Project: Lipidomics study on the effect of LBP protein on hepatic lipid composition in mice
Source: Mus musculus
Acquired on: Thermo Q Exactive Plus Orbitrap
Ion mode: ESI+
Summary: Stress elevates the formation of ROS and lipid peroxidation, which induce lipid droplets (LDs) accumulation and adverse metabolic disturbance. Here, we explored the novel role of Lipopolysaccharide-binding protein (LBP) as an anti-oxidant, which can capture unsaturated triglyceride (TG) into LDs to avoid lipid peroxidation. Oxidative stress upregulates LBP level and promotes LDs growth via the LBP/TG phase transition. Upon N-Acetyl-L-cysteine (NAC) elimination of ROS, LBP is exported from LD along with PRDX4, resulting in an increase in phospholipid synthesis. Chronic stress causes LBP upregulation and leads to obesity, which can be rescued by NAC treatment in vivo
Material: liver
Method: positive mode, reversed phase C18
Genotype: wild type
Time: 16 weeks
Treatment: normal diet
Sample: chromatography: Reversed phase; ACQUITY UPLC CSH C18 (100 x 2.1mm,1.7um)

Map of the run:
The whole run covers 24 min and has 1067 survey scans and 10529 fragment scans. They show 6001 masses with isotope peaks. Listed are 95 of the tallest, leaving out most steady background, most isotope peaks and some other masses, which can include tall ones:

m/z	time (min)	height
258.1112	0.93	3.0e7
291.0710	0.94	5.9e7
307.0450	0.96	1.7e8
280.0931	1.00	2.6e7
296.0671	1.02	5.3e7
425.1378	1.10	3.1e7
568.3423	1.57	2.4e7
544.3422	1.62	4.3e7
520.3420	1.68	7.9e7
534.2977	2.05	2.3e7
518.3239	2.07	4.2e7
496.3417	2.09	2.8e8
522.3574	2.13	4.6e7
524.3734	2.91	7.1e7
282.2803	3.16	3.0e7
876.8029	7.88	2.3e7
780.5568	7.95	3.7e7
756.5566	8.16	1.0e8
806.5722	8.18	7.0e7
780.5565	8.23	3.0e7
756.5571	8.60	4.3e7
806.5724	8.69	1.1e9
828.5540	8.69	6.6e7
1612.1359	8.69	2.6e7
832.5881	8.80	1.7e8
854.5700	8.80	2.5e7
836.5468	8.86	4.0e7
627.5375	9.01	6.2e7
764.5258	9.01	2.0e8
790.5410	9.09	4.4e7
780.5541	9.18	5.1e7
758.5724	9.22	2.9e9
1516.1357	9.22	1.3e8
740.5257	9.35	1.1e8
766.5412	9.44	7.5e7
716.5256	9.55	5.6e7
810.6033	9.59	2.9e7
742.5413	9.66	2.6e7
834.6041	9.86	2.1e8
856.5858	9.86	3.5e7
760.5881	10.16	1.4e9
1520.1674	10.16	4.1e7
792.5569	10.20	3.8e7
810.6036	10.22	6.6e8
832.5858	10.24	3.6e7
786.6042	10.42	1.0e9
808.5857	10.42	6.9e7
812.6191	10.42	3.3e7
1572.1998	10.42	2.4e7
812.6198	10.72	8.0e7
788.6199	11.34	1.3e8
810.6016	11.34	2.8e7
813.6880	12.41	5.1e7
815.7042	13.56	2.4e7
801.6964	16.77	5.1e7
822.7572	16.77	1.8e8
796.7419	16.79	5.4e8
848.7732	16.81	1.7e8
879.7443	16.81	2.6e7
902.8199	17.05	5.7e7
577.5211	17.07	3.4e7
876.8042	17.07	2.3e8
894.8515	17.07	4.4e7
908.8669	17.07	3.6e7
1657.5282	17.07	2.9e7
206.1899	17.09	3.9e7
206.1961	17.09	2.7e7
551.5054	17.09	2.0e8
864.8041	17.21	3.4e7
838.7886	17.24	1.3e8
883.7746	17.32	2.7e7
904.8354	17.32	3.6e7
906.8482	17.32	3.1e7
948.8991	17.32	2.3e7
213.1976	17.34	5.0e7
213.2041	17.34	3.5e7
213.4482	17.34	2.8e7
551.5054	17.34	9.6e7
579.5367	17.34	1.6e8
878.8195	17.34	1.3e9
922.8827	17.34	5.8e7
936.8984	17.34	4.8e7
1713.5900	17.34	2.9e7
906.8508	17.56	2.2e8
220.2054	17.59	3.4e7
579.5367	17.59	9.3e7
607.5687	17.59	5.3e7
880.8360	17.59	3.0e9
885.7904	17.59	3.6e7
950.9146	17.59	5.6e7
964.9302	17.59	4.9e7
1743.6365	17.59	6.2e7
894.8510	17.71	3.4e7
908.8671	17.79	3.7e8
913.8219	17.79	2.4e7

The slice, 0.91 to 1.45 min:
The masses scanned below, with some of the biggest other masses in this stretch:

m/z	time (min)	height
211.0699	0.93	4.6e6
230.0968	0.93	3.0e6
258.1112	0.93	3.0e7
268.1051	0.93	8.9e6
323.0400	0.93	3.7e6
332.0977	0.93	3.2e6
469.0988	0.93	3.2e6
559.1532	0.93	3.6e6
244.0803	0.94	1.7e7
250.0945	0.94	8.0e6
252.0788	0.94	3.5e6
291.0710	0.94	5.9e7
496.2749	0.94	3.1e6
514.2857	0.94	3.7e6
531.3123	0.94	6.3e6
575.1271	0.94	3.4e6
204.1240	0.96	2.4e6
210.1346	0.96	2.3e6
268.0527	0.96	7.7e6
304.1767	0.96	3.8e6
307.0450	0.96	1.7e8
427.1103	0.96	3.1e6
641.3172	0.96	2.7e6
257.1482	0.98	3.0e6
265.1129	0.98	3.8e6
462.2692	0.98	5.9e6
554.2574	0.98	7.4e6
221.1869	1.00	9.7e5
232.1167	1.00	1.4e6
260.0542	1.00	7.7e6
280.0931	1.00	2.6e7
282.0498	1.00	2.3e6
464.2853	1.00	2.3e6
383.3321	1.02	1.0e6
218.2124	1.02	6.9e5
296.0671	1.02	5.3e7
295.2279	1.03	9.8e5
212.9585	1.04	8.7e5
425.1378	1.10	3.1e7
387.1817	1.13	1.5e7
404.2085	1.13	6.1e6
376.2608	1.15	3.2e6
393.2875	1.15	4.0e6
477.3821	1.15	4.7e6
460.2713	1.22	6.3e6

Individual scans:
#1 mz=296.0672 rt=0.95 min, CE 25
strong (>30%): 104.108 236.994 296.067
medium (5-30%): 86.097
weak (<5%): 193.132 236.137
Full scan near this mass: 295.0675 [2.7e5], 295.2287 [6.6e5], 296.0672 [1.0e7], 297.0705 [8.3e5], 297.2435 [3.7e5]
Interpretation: Glycero-3-phosphocholine, C[N+](C)(C)CCOP(=O)([O-])OCC(O)CO; C8H20NO6P, [M+K]+. No standard was run. Confidence 0.95. Class: Glycerophospholipids.
Ranked candidates for C8H20NO6P [M+K]+:
Glycero-3-phosphocholine, C[N+](C)(C)CCOP(=O)([O-])OCC(O)CO (0.95)
something else (0.05)
Assigned peaks:
86.097 C5H12N+
104.108 C5H14NO+ choline
236.994 C5H11KO6P+ (piece *CCOP(=O)([O-])OCC(O)CO)
296.067 precursor

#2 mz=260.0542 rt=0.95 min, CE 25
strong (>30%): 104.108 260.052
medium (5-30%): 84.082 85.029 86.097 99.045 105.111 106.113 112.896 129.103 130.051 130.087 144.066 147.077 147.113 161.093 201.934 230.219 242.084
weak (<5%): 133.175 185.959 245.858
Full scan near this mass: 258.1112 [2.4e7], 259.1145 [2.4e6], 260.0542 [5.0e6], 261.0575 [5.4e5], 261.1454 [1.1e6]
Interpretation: Formula candidates: C6H15NO8P+ 0.12. Small ions: 130.051 C5H8NO3+, 104.108 C5H14NO+, 99.045 C5H7O2+, 85.029 C4H5O2+. Possible markers: 104.108 (choline).

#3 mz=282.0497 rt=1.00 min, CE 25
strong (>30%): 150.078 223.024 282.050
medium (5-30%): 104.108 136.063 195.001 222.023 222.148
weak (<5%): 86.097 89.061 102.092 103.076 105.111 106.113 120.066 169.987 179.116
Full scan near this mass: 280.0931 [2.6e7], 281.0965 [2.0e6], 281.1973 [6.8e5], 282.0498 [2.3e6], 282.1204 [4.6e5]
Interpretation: Small ions: 136.063 C5H6N5+.

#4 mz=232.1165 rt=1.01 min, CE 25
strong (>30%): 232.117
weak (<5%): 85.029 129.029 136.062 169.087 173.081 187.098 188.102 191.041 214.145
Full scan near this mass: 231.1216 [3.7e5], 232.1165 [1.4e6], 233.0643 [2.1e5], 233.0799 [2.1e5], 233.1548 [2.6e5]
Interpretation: Composition C8H19NNaO5+; not identified further. Another ion of the same compound would help confirm this.

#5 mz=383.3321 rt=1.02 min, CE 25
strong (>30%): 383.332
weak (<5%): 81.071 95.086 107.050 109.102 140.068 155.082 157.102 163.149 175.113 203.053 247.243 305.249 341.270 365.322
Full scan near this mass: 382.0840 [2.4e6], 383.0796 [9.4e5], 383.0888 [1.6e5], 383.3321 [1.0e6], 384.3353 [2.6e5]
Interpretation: Likely formula C27H42O ([M+H]+, ion C27H43O+). Confidence 0.79. Class: Steroids and steroid derivatives. The spectrum may be mixed.
Ranked candidates:
3,5-cholestadien-7-one, CC(C)CCCC(C)C1CCC2C3C(=O)C=C4C=CCCC4(C)C3CCC12C as [M+H]+ (0.51)
CC(C)CCCC(C)C1CCC2C3=CC=C4CC(=O)CCC4(C)C3CCC21C as [M+H]+ (0.13)
7-Oxocholesterol, CC(C)CCCC(C)C1CCC2C3C(=O)C=C4CC(O)CCC4(C)C3CCC12C as [M+H-H2O]+ (0.04)
CC(C)CCCC(C)C1CCC2C3C(C=O)=C4C=CCCC4(C)C3CCC12C as [M+H]+ (0.04)
something else (0.28)
Assigned peaks:
81.071 C6H9+
95.086 C7H11+
107.050 C7H7O+
109.102 C8H13+
157.102 C12H13+
163.149 C12H19+
175.113 C12H15O+
365.322 C27H41+ (H2O lost)
383.332 precursor

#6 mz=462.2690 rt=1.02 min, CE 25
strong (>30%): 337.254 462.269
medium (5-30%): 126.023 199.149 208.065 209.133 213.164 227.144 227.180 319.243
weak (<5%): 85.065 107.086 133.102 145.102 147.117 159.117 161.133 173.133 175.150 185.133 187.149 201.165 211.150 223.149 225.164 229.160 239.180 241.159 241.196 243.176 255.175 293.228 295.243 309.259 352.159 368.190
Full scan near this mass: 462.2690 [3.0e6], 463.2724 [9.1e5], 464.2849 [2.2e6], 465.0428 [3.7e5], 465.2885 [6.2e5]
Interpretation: Tentative composition C26H40NO4S+. Possibly formed in the source.

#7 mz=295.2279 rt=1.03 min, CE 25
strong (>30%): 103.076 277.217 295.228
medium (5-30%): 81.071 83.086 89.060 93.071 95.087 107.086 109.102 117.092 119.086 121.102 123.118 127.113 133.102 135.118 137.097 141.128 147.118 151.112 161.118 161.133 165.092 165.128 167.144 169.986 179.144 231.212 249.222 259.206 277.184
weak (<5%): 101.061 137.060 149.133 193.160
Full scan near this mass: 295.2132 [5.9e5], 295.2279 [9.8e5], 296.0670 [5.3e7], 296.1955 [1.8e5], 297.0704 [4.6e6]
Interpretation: Composition C18H31O3+; not identified further. Confidence 1.00.
Assigned peaks:
81.071 C6H9+
83.086 C6H11+
93.071 C7H9+
95.087 C7H11+
101.061 C5H9O2+ (C13H22O lost)
103.076 C5H11O2+ (C13H20O lost)
107.086 C8H11+ (C10H20O3 lost)
109.102 C8H13+ (C10H18O3 lost)
117.092 C6H13O2+ (C12H18O lost)
119.086 C9H11+ (C9H20O3 lost)
121.102 C9H13+ (C9H18O3 lost)
123.118 C9H15+ (C9H16O3 lost)
127.113 C8H15O+ (C10H16O2 lost)
133.102 C10H13+ (C8H18O3 lost)
135.118 C10H15+ (C8H16O3 lost)
137.060 C8H9O2+ (C10H22O lost)
137.097 C9H13O+ (C9H18O2 lost)
141.128 C9H17O+ (C9H14O2 lost)
147.118 C11H15+ (C7H16O3 lost)
149.133 C11H17+ (C7H14O3 lost)
151.112 C10H15O+ (C8H16O2 lost)
161.118 C8H17O3+ (C10H14 lost)
161.133 C12H17+ (C6H14O3 lost)
165.092 C10H13O2+ (C8H18O lost)
165.128 C11H17O+ (C7H14O2 lost)
167.144 C11H19O+ (C7H12O2 lost)
179.144 C12H19O+ (C6H12O2 lost)
193.160 C13H21O+ (C5H10O2 lost)
231.212 C17H27+ (CH2O2 + H2O lost)
295.228 precursor

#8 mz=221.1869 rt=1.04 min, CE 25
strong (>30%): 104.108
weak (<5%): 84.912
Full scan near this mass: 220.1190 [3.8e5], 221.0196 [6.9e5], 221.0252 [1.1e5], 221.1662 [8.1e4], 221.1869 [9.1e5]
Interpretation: Tentative composition C10H25N2O3+. Confidence 0.84. Class: Carboxylic acids and derivatives.
Assigned peaks:
104.108 C5H14NO+ (C5H11NO2 lost)

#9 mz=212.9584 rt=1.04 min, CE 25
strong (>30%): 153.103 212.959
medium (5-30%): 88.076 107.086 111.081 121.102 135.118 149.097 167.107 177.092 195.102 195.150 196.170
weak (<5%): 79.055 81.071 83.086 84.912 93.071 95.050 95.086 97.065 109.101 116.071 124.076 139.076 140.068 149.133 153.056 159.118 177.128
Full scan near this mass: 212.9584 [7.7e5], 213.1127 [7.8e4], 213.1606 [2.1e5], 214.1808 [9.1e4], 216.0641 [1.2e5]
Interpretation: No annotation.

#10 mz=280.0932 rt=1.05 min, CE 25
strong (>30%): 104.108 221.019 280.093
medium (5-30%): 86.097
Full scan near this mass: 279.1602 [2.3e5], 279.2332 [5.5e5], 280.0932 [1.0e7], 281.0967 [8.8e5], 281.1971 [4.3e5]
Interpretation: Comes out with scan 1, and together they fit one molecule, C8H20NO6P, as [M+K]+ there and [M+Na]+ here. Glycero-3-phosphocholine, C[N+](C)(C)CCOP(=O)([O-])OCC(O)CO; C8H20NO6P, [M+Na]+. No standard was run. Confidence 0.98. Class: Glycerophospholipids.
Ranked candidates for C8H20NO6P [M+Na]+:
Glycero-3-phosphocholine, C[N+](C)(C)CCOP(=O)([O-])OCC(O)CO (0.98)
something else (0.02)
Assigned peaks:
86.097 C5H12N+ (C3H8NaO6P lost)
104.108 C5H14NO+ choline
221.019 C5H11NaO6P+ (piece *CCOP(=O)([O-])OCC(O)CO)
280.093 precursor

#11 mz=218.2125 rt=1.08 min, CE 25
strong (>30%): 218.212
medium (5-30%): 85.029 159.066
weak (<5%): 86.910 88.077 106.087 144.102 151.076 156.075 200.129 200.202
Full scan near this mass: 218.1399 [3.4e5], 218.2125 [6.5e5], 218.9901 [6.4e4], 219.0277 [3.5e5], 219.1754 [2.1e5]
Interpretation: Composition C12H28NO2+; not identified further.

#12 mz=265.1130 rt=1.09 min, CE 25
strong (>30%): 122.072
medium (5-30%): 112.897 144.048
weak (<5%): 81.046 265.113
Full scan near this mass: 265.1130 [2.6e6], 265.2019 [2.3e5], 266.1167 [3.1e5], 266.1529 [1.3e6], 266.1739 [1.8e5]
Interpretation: Composition C12H17N4OS+; not identified further. Confidence 1.00.
Assigned peaks:
122.072 C6H8N3+ (C6H9NOS lost)
144.048 C6H10NOS+ (C6H7N3 lost)
265.113 precursor

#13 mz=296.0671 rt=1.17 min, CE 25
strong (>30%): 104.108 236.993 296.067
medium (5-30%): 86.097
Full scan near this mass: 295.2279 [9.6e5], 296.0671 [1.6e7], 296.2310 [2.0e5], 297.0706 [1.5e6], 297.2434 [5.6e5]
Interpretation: Glycero-3-phosphocholine, C[N+](C)(C)CCOP(=O)([O-])OCC(O)CO; C8H20NO6P, [M+K]+. No standard was run. Confidence 0.95. Class: Glycerophospholipids.
Ranked candidates for C8H20NO6P [M+K]+:
Glycero-3-phosphocholine, C[N+](C)(C)CCOP(=O)([O-])OCC(O)CO (0.95)
something else (0.05)
Assigned peaks:
86.097 C5H12N+
104.108 C5H14NO+ choline
296.067 precursor

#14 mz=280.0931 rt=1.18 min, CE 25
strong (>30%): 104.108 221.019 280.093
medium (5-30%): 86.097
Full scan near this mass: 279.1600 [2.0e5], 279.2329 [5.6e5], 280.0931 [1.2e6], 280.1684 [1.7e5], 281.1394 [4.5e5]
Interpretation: This mass peaks at the same time as that of scan 1, and the two masses fit one molecule, C8H20NO6P, as [M+K]+ there and [M+Na]+ here. Glycero-3-phosphocholine, C[N+](C)(C)CCOP(=O)([O-])OCC(O)CO; C8H20NO6P, [M+Na]+. No standard was run. Confidence 0.98.
Ranked candidates for C8H20NO6P [M+Na]+:
Glycero-3-phosphocholine, C[N+](C)(C)CCOP(=O)([O-])OCC(O)CO (0.98)
something else (0.02)
Assigned peaks:
86.097 C5H12N+ (C3H8NaO6P lost)
104.108 C5H14NO+ choline
221.019 C5H11NaO6P+ (piece *CCOP(=O)([O-])OCC(O)CO)
280.093 precursor

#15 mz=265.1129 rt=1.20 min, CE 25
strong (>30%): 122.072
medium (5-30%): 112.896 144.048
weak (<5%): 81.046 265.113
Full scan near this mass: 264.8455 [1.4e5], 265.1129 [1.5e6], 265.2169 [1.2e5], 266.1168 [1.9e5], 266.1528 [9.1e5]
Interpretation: Composition C12H17N4OS+; not identified further. Confidence 1.00. Class: Diazines.
Assigned peaks:
122.072 C6H8N3+ (C6H9NOS lost)
144.048 C6H10NOS+ (C6H7N3 lost)
265.113 precursor

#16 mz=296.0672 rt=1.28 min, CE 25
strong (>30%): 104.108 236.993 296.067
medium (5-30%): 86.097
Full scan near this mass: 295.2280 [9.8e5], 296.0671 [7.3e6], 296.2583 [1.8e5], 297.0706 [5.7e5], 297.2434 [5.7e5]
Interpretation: Glycero-3-phosphocholine, C[N+](C)(C)CCOP(=O)([O-])OCC(O)CO; C8H20NO6P, [M+K]+. No standard was run. Confidence 0.95.
Ranked candidates for C8H20NO6P [M+K]+:
Glycero-3-phosphocholine, C[N+](C)(C)CCOP(=O)([O-])OCC(O)CO (0.95)
something else (0.05)
Assigned peaks:
86.097 C5H12N+
104.108 C5H14NO+ choline
296.067 precursor

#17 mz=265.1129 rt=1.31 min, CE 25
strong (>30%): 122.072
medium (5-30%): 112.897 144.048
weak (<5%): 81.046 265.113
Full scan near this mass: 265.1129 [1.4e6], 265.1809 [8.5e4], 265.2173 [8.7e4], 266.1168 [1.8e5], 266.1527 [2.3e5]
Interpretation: Composition C12H17N4OS+; not identified further. Confidence 1.00. Class: Diazines.
Assigned peaks:
122.072 C6H8N3+ (C6H9NOS lost)
144.048 C6H10NOS+ (C6H7N3 lost)
265.113 precursor

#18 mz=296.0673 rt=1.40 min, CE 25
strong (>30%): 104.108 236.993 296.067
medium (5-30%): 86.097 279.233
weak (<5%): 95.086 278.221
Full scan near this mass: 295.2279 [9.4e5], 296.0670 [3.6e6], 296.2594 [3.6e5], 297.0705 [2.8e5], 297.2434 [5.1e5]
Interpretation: Glycero-3-phosphocholine, C[N+](C)(C)CCOP(=O)([O-])OCC(O)CO; C8H20NO6P, [M+K]+. No standard was run. Confidence 0.95. Class: Glycerophospholipids.
Ranked candidates for C8H20NO6P [M+K]+:
Glycero-3-phosphocholine, C[N+](C)(C)CCOP(=O)([O-])OCC(O)CO (0.95)
something else (0.05)
Assigned peaks:
86.097 C5H12N+
104.108 C5H14NO+ choline
296.067 precursor

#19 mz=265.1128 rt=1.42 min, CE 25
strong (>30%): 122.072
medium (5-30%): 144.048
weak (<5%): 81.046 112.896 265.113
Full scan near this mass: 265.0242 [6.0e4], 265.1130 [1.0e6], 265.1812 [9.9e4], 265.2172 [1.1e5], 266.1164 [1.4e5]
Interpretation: Composition C12H17N4OS+; not identified further. Confidence 1.00. Class: Diazines.
Assigned peaks:
122.072 C6H8N3+ (C6H9NOS lost)
144.048 C6H10NOS+ (C6H7N3 lost)
265.113 precursor

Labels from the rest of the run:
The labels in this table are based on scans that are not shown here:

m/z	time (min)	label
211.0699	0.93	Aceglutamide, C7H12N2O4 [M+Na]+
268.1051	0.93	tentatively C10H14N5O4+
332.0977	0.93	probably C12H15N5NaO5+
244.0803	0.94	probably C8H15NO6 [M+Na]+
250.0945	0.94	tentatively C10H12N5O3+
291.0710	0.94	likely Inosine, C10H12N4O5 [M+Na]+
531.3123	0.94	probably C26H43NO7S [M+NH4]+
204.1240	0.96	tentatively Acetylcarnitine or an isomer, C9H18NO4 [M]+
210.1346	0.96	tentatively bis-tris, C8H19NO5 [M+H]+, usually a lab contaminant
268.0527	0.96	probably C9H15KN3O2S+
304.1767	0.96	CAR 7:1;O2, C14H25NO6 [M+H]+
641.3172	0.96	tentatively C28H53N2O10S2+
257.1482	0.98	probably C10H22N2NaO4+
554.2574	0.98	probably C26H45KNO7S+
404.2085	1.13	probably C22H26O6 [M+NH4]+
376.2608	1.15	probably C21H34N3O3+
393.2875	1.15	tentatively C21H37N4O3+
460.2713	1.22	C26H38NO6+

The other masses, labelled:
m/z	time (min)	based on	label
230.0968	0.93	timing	probably [M+H]+ of the molecule that gives 268.0527 (C9H15N3O2S)
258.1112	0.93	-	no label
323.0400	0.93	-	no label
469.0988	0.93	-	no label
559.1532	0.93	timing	probably [2M+Na]+ of the molecule that gives 291.0710 (likely Inosine)
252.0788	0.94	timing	probably [M+Na]+ of the molecule that gives 268.0527 (C9H15N3O2S)
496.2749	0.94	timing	probably [M+H-H2O]+ of the molecule that gives 531.3123 (C26H43NO7S)
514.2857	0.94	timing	probably [M+H]+ of the molecule that gives 531.3123 (C26H43NO7S)
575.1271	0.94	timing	probably [2M+K]+ of the molecule that gives 291.0710 (likely Inosine)
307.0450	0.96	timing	probably [M+K]+ of the molecule that gives 291.0710 (likely Inosine)
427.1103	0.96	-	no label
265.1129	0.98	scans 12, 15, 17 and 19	C12H17N4OS+
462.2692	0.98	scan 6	tentatively C26H40NO4S+
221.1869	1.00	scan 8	tentatively C10H25N2O3+
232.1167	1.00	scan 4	probably C8H19NNaO5+
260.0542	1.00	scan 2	no label
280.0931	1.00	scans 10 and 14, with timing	probably [M+Na]+ of the molecule that gives 296.0671 (Glycero-3-phosphocholine)
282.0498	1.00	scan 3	no label
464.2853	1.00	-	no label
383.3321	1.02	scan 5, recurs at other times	probably C27H42O [M+H]+ (the spectrum may be mixed) (perhaps background, or a peak's tail)
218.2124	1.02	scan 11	probably C12H28NO2+
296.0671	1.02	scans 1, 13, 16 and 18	Glycero-3-phosphocholine, C8H20NO6P [M+K]+
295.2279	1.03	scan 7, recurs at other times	C18H31O3+ (perhaps background, or a peak's tail)
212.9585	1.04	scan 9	no label
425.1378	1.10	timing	probably [M+K]+ of the molecule that gives 404.2085 (C22H26O6)
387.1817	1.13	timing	probably [M+H]+ of the molecule that gives 404.2085 (C22H26O6)
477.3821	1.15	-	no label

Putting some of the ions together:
- At 0.94 min, 4 masses probably come from one molecule, likely Inosine (C10H12N4O5): 291.0710 [M+Na]+, 307.0450 [M+K]+, 559.1532 [2M+Na]+ and 575.1271 [2M+K]+.
- At 0.94 min, 3 masses probably come from one molecule, C26H43NO7S: 531.3123 [M+NH4]+, 514.2857 [M+H]+ and 496.2749 [M+H-H2O]+.
- At 0.96 min, 3 masses probably come from one molecule, C9H15N3O2S: 268.0527 [M+K]+, 230.0968 [M+H]+ and 252.0788 [M+Na]+.
- At 1.02 min, 2 masses probably come from one molecule, Glycero-3-phosphocholine (C8H20NO6P): 296.0671 [M+K]+ and 280.0931 [M+Na]+.
- At 1.13 min, 3 masses probably come from one molecule, C22H26O6: 404.2085 [M+NH4]+, 387.1817 [M+H]+ and 425.1378 [M+K]+.